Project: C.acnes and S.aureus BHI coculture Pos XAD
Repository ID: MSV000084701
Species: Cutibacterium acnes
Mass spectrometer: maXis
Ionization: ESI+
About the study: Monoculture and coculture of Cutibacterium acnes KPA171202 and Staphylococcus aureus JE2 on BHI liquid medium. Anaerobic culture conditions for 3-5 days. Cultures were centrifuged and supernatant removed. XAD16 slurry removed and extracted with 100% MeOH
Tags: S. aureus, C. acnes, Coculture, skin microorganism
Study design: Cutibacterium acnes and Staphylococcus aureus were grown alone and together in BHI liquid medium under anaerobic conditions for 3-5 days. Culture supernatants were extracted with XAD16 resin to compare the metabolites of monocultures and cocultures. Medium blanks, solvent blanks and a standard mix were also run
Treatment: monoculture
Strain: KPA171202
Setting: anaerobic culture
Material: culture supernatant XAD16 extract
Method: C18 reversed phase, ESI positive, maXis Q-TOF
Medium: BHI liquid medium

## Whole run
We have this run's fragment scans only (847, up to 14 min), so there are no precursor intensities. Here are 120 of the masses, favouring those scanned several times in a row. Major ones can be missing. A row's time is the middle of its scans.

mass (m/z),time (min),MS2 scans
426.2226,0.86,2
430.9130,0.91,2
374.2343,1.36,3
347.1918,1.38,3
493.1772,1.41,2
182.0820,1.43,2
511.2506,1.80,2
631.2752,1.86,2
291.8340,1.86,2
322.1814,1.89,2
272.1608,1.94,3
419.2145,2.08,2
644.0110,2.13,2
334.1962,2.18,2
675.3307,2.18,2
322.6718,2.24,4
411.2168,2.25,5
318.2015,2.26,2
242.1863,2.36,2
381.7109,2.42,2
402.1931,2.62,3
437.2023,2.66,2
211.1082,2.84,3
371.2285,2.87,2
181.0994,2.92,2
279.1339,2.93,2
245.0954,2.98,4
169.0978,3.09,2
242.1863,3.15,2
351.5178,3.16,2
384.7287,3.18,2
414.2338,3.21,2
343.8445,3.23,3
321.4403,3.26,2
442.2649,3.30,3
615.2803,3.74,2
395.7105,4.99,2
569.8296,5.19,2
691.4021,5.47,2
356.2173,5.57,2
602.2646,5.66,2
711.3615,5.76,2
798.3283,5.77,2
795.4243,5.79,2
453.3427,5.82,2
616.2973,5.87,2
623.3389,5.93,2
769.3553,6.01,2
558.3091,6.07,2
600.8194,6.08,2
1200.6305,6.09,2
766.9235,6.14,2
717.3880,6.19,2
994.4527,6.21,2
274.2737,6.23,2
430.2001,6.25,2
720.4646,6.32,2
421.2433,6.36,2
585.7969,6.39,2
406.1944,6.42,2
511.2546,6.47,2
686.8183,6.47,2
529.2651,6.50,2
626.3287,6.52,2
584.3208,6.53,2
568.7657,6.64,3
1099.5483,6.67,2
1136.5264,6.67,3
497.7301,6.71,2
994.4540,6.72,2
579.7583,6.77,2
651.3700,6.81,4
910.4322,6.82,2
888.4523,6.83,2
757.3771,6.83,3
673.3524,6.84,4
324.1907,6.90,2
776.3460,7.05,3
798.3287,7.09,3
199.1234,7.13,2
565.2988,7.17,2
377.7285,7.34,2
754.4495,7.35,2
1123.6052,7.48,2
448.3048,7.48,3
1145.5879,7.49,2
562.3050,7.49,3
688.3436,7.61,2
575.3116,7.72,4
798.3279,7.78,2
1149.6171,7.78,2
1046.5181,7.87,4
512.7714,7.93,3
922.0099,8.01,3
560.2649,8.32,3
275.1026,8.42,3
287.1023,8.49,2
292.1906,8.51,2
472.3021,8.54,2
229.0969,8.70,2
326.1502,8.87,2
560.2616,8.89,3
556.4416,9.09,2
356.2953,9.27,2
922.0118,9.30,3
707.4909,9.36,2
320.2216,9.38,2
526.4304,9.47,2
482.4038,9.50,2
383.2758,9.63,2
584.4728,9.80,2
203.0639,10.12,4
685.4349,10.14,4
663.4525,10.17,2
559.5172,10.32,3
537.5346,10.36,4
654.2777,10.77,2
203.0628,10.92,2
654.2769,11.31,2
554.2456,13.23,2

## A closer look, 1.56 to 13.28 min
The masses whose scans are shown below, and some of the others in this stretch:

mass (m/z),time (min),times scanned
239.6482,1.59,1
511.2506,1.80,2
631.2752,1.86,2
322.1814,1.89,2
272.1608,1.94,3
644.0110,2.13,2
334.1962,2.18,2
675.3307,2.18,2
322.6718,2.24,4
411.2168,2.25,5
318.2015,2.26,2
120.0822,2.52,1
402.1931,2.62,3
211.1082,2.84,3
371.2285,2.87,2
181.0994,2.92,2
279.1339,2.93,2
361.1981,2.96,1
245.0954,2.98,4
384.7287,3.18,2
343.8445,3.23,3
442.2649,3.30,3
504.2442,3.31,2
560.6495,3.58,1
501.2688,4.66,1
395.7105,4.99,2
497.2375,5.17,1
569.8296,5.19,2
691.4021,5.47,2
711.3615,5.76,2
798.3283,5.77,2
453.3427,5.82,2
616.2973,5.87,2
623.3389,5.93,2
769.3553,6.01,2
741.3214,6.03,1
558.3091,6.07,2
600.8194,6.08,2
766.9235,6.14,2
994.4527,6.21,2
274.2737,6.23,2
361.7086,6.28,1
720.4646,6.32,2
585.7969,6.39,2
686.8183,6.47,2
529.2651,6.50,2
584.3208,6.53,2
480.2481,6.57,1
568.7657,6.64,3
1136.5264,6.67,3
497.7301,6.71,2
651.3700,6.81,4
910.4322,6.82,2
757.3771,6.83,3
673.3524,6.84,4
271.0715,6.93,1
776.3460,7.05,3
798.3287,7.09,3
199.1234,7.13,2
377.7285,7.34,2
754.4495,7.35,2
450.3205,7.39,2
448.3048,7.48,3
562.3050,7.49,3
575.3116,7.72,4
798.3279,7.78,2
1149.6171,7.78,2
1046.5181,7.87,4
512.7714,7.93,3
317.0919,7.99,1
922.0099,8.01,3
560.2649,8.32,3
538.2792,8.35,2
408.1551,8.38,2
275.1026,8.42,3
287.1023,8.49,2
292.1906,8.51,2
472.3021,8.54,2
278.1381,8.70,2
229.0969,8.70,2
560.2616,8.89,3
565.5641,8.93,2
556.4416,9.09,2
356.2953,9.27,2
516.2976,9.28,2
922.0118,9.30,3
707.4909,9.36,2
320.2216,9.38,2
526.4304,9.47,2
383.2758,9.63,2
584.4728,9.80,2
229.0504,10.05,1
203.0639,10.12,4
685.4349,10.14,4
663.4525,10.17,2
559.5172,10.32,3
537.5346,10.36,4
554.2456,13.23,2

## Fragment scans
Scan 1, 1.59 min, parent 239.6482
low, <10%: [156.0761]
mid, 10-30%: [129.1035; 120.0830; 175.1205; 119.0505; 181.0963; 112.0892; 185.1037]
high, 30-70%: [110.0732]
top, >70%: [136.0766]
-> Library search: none. No formula scored well.

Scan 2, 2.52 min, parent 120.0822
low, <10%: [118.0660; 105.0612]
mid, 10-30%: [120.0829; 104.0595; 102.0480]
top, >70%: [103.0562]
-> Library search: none. No formula scored well. Neutral losses: NH3 to 103.0562. Small ions: 118.0660 C8H8N+.

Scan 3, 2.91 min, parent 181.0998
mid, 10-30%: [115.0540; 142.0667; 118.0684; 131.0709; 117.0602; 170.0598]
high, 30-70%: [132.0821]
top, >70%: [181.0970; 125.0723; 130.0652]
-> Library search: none. No formula scored well. Small ions: 115.0540 C9H7+.

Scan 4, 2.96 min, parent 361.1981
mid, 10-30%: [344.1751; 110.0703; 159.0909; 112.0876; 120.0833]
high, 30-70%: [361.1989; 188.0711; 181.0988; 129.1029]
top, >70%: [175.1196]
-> Tentative composition C17H25N6O3+. Confidence 0.61.
Assigned peaks:
- 112.0876 C5H10N3+
- 129.1029 C6H13N2O+
- 175.1196 C6H15N4O2+
- 188.0711 C11H10NO2+
- 361.1989 C17H25N6O3+ precursor
Candidates for C17H24N6O3 [M+H]+, with the chance of each:
- tryptophylarginine, NC(N)=NCCCC(NC(=O)C(N)Cc1c[nH]c2ccccc12)C(=O)O (0.37)
- N=C(N)NCCCC(N)C(=O)NC(Cc1c[nH]c2ccccc12)C(=O)O (0.17)
- something else (0.46)

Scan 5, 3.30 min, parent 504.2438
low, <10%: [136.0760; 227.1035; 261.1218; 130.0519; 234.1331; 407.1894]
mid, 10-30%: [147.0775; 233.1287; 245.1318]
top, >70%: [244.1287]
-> C24H34N5O7+; most likely C24H33N5O7 as [M+H]+. No structure assigned.

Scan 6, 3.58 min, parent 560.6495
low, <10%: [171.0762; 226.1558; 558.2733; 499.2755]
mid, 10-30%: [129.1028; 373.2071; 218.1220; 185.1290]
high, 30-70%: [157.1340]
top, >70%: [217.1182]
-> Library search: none. No formula scored well. Small ions: 171.0762 C7H11N2O3+, 157.1340 C8H17N2O+, 129.1028 C6H13N2O+.

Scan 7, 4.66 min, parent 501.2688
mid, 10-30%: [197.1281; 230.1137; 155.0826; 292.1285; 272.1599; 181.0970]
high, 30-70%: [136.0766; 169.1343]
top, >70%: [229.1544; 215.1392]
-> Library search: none. No formula scored well. Small ions: 169.1343 C9H17N2O+, 136.0766 C8H10NO+. Often a marker: 136.0766 (tyrosine immonium); isomers are possible.

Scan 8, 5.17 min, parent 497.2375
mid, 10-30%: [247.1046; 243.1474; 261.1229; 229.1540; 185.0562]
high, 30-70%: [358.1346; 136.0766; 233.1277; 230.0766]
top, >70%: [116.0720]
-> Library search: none. No formula scored well. Small ions: 136.0766 C8H10NO+. Often a marker: 136.0766 (tyrosine immonium); isomers are possible.

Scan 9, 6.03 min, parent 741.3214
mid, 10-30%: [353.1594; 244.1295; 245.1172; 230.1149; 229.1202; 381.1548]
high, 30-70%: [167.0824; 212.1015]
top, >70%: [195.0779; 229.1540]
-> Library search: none. No formula scored well. Small ions: 167.0824 C8H11N2O2+.

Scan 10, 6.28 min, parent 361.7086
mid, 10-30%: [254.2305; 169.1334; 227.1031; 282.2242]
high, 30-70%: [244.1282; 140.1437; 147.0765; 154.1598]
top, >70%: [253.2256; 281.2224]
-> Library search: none. No formula scored well. Small ions: 154.1598 C10H20N+, 147.0765 C5H11N2O3+, 140.1437 C9H18N+.

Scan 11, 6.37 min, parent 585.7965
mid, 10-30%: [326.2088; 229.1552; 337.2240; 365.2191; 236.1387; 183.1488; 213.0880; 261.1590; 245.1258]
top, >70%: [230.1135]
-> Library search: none. No formula scored well.

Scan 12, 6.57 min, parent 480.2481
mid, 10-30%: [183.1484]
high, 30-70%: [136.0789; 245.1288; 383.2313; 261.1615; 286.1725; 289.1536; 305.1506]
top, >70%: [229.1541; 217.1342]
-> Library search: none. No formula scored well.

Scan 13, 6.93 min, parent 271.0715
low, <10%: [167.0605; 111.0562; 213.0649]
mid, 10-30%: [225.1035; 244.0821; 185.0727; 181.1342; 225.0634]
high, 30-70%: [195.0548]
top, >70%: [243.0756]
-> Tentative composition C14H11N2O4+. A better scan would help confirm this.

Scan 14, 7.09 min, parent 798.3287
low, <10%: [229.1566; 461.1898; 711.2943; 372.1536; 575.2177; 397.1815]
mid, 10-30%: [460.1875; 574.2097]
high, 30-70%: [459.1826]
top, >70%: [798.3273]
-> C35H49N7NaO13+; most likely C35H49N7O13 as [M+Na]+. No structure assigned. Another ion of the same compound would help confirm this. Confidence 0.82.
Assigned peaks:
- 229.1566 C14H22NaO+
- 798.3273 C35H49N7NaO13+ precursor

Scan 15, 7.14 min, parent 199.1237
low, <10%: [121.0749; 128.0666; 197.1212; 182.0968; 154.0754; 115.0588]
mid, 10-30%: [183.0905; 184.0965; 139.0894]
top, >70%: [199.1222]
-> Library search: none. No formula scored well.

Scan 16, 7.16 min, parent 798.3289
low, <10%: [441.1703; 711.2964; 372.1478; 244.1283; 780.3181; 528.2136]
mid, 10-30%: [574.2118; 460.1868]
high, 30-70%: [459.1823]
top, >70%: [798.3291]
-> Tentative composition C35H49N7NaO13+. Another ion of the same compound would help confirm this. Confidence 0.62.
Assigned peaks:
- 711.2964 C32H44N6NaO11+ (C3H5NO2 lost)
- 780.3181 C35H47N7NaO12+ (H2O lost)
- 798.3291 C35H49N7NaO13+ precursor

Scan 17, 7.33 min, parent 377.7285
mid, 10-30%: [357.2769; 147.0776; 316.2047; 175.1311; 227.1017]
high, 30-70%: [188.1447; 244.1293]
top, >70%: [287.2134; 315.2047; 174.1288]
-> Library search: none. No formula scored well. Small ions: 174.1288 C12H16N+.

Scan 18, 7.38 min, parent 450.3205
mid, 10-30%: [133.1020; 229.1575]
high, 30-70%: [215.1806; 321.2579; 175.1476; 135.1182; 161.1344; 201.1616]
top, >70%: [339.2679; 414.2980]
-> The ion is C26H44NO5+. A better scan would help confirm this.

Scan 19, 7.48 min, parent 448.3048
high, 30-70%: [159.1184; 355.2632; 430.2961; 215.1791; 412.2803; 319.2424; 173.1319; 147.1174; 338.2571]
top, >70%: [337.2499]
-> The ion is C26H42NO5+. A better scan would help confirm this.

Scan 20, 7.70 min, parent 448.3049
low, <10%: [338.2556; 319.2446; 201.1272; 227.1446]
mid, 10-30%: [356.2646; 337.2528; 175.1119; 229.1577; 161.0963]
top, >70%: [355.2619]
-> The ion is C26H42NO5+. A better scan would help confirm this.

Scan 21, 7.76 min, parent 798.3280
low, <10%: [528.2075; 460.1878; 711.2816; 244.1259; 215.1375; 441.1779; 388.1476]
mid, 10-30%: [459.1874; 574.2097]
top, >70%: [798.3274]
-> C35H49N7NaO13+; most likely C35H49N7O13 as [M+Na]+. No structure assigned. Another ion of the same compound would help confirm this. Confidence 0.80.
Assigned peaks:
- 215.1375 C8H20N2NaO3+
- 244.1259 C5H18N5O6+
- 798.3274 C35H49N7NaO13+ precursor

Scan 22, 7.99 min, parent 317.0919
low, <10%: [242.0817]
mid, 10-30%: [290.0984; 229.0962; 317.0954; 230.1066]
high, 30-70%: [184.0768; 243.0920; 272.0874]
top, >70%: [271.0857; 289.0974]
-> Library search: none. No formula scored well. Neutral losses: CO to 289.0974, C2H2O3 to 243.0920.

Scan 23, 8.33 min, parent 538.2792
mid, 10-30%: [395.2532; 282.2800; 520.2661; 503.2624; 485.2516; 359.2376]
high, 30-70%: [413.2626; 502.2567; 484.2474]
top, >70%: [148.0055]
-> The ion is C26H45NNaO7S+.

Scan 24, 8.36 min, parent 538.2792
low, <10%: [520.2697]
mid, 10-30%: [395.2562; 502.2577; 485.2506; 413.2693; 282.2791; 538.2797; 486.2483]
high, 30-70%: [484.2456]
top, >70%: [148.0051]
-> Tentatively Taurocholic acid, CC(CCC(=O)NCCS(=O)(=O)O)C1CCC2C3C(O)CC4CC(O)CCC4(C)C3CC(O)C12C or a related isomer (C26H45NO7S, [M+Na]+). Confidence 0.58. Likely class: Steroids and steroid derivatives.
Assigned peaks:
- 148.0051 C2H7NNaO3S+
- 282.2791 C18H36NO+
- 413.2693 C21H42NaO4S+
- 520.2697 C26H43NNaO6S+ (H2O lost)
- 538.2797 C26H45NNaO7S+ precursor

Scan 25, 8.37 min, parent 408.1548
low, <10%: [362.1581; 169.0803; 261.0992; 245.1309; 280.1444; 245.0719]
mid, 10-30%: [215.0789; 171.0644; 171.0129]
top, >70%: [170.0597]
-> C22H22N3O5+; most likely C22H21N3O5 as [M+H]+. No structure assigned. Confidence 0.78.
Assigned peaks:
- 170.0597 C11H8NO+
- 215.0789 C9H13NO5+•

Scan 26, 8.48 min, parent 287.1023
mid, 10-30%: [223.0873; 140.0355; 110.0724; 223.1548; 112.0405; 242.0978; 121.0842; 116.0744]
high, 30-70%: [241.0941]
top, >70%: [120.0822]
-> Tentative composition C15H15N2O4+. A better scan would help confirm this.

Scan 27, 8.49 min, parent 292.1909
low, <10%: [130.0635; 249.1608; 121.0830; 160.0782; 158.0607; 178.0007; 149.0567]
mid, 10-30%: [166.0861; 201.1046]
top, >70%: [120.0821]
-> C17H26NO3+; most likely C17H25NO3 as [M+H]+. No structure assigned. Confidence 0.90. Likely class: Carboxylic acids and derivatives. A better scan would help confirm this.
Assigned peaks:
- 120.0821 C8H10N+
- 158.0607 C10H8NO+
- 166.0861 C9H12NO2+

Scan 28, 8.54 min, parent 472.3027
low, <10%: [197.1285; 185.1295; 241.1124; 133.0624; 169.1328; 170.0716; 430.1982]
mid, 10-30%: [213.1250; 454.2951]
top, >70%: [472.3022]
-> Tentatively Glycohyodeoxycholic acid, CC(CCC(=O)NCC(=O)O)C1CCC2C3CC(O)C4CC(O)CCC4(C)C3CCC12C or a related isomer (C26H43NO5, [M+Na]+).

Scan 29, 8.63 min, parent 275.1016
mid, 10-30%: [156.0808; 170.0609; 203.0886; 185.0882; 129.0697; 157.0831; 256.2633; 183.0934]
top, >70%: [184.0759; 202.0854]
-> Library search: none. No formula scored well. Small ions: 156.0808 C11H10N+, 129.0697 C10H9+.

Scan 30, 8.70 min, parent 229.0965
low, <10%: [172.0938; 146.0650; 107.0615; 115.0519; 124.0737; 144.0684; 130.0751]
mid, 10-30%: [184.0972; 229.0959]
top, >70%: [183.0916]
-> Tentative composition C13H13N2O2+. This spectrum alone may not be enough to confirm it. Confidence 0.84.
Assigned peaks:
- 107.0615 C6H7N2+
- 183.0916 C12H11N2+ (CH2O2 lost)
- 229.0959 C13H13N2O2+ precursor
Candidates for C13H12N2O2 [M+H]+, with the chance of each:
- CC1=NC(C(=O)O)Cc2c1[nH]c1ccccc21 (0.43)
- something else (0.57)

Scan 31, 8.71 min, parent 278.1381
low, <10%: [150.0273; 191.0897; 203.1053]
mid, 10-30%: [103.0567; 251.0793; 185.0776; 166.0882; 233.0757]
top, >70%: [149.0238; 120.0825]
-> Tentative composition C15H20NO4+. A better scan would help confirm this. Some main peaks are unassigned, so the spectrum may be mixed.

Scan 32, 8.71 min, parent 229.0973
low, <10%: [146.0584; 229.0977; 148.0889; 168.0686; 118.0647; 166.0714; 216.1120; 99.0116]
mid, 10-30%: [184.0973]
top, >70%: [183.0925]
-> Tentative composition C13H13N2O2+. This spectrum alone may not be enough to confirm it. Confidence 0.69.
Assigned peaks:
- 118.0647 C8H8N+
- 183.0925 C12H11N2+ (CH2O2 lost)
- 229.0977 C13H13N2O2+ precursor
Candidates for C13H12N2O2 [M+H]+, with the chance of each:
- CC1=NC(C(=O)O)Cc2c1[nH]c1ccccc21 (0.38)
- something else (0.62)

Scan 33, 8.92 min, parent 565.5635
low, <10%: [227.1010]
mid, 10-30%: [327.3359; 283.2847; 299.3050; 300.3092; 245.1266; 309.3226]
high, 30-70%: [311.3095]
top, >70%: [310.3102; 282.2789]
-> Tentatively N-[2-(hexadecanoylamino)ethyl]octadecanamide, CCCCCCCCCCCCCCCCCC(=O)NCCNC(=O)CCCCCCCCCCCCCCC or a related isomer (C36H72N2O2, [M+H]+). A better scan would help confirm this. Confidence 0.66.
Assigned peaks:
- 282.2789 C18H36NO+
- 310.3102 C20H40NO+

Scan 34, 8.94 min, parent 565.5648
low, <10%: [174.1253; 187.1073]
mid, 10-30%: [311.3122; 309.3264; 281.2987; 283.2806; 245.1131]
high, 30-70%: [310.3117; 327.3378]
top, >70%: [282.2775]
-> Tentative composition C36H73N2O2+.

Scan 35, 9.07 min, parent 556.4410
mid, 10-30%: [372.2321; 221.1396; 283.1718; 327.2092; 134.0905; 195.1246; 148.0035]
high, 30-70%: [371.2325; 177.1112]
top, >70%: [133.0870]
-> Tentative composition C28H62NO9+. A better scan would help confirm this.

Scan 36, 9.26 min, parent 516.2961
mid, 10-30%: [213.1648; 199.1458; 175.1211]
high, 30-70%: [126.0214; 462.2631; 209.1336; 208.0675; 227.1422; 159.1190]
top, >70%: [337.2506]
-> Tentative composition C26H46NO7S+.

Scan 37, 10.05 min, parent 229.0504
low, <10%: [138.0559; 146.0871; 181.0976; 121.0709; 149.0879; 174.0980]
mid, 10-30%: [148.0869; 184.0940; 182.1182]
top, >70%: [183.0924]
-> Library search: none. No formula scored well. Small ions: 148.0869 C8H10N3+, 138.0559 C7H8NO2+.

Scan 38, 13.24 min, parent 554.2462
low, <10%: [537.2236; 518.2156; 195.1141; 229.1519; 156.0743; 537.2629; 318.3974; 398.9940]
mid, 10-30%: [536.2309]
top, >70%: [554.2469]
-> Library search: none. No formula scored well. Neutral losses: NH3 to 537.2236.

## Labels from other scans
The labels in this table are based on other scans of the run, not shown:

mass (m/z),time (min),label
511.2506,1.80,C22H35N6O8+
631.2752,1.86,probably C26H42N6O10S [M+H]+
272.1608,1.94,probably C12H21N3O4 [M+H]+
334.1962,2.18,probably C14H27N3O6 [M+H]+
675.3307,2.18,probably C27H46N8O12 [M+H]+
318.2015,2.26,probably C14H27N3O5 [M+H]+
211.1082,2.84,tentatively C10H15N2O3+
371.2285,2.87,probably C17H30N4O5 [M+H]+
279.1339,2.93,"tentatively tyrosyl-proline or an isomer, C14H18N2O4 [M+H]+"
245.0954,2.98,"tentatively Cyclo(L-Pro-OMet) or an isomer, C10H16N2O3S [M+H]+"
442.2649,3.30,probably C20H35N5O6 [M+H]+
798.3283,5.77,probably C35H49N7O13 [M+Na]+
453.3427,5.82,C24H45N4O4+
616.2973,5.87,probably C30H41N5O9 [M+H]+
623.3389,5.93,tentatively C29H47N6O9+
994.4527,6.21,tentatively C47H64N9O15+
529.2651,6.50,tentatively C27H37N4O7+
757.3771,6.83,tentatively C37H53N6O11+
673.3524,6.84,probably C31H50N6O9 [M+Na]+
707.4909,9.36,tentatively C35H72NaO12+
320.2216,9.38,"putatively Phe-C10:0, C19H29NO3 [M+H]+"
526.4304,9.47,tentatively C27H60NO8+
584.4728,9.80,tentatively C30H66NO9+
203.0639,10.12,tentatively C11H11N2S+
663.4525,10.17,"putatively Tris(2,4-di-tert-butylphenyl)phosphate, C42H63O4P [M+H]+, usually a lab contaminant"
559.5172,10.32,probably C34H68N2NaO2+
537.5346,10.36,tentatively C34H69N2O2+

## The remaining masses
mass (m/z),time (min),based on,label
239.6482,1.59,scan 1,no label
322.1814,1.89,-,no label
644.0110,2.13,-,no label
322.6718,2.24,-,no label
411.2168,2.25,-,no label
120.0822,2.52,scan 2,no label
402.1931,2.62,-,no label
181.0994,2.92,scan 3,no label
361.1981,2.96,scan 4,tentatively C17H25N6O3+
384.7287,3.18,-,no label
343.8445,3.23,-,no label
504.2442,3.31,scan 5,probably C24H33N5O7 [M+H]+
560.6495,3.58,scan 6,no label
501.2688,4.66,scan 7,no label
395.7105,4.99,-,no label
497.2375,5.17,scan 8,no label
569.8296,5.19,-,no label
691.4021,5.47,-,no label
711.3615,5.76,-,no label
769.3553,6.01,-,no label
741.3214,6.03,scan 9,no label
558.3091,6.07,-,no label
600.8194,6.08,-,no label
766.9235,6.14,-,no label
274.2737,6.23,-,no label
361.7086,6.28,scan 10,no label
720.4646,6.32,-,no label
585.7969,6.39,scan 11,no label
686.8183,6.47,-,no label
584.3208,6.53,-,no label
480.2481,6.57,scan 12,no label
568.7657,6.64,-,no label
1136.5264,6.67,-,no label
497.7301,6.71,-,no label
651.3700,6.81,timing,probably [M+H]+ of the molecule that gives 673.3524 (C31H50N6O9)
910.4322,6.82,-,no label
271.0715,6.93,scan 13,tentatively C14H11N2O4+
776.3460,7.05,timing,probably [M+H]+ of the molecule that gives 798.3287 (C35H49N7O13)
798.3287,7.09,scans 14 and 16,probably C35H49N7O13 [M+Na]+
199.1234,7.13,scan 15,no label
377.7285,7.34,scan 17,no label
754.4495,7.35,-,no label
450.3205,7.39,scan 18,probably C26H44NO5+
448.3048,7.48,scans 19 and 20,probably C26H42NO5+
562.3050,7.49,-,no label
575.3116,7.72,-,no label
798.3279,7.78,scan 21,probably C35H49N7O13 [M+Na]+
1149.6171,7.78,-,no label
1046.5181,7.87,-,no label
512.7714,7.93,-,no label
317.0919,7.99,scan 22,no label
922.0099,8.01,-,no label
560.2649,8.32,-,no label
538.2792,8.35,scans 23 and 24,"tentatively Taurocholic acid or an isomer, C26H45NO7S [M+Na]+"
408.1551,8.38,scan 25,probably C22H21N3O5 [M+H]+
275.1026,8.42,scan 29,no label
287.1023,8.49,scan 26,tentatively C15H15N2O4+
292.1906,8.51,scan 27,probably C17H25NO3 [M+H]+
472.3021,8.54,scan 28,"tentatively Glycohyodeoxycholic acid or an isomer, C26H43NO5 [M+Na]+"
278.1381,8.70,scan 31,tentatively C15H20NO4+ (the spectrum may be mixed)
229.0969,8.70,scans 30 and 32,tentatively C13H13N2O2+
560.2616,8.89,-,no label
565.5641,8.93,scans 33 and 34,"tentatively N-[2-(hexadecanoylamino)ethyl]octadecanamide or an isomer, C36H72N2O2 [M+H]+, usually a lab contaminant"
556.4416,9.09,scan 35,tentatively C28H62NO9+
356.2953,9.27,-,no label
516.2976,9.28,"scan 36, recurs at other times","tentatively C26H46NO7S+ (perhaps background, or a peak's tail)"
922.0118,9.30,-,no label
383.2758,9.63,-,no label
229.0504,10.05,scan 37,no label
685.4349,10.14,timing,"probably [M+Na]+ of the molecule that gives 663.4525 (putatively Tris(2,4-di-tert-butylphenyl)phosphate), usually a lab contaminant"
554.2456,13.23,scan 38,no label

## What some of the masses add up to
- At 6.84 min, 2 masses probably come from one molecule, C31H50N6O9: 673.3524 [M+Na]+ and 651.3700 [M+H]+.
- At 7.09 min, 2 masses probably come from one molecule, C35H49N7O13: 798.3287 [M+Na]+ and 776.3460 [M+H]+.
- At 10.17 min, 2 masses probably come from one molecule, putatively Tris(2,4-di-tert-butylphenyl)phosphate (C42H63O4P), usually a lab contaminant: 663.4525 [M+H]+ and 685.4349 [M+Na]+.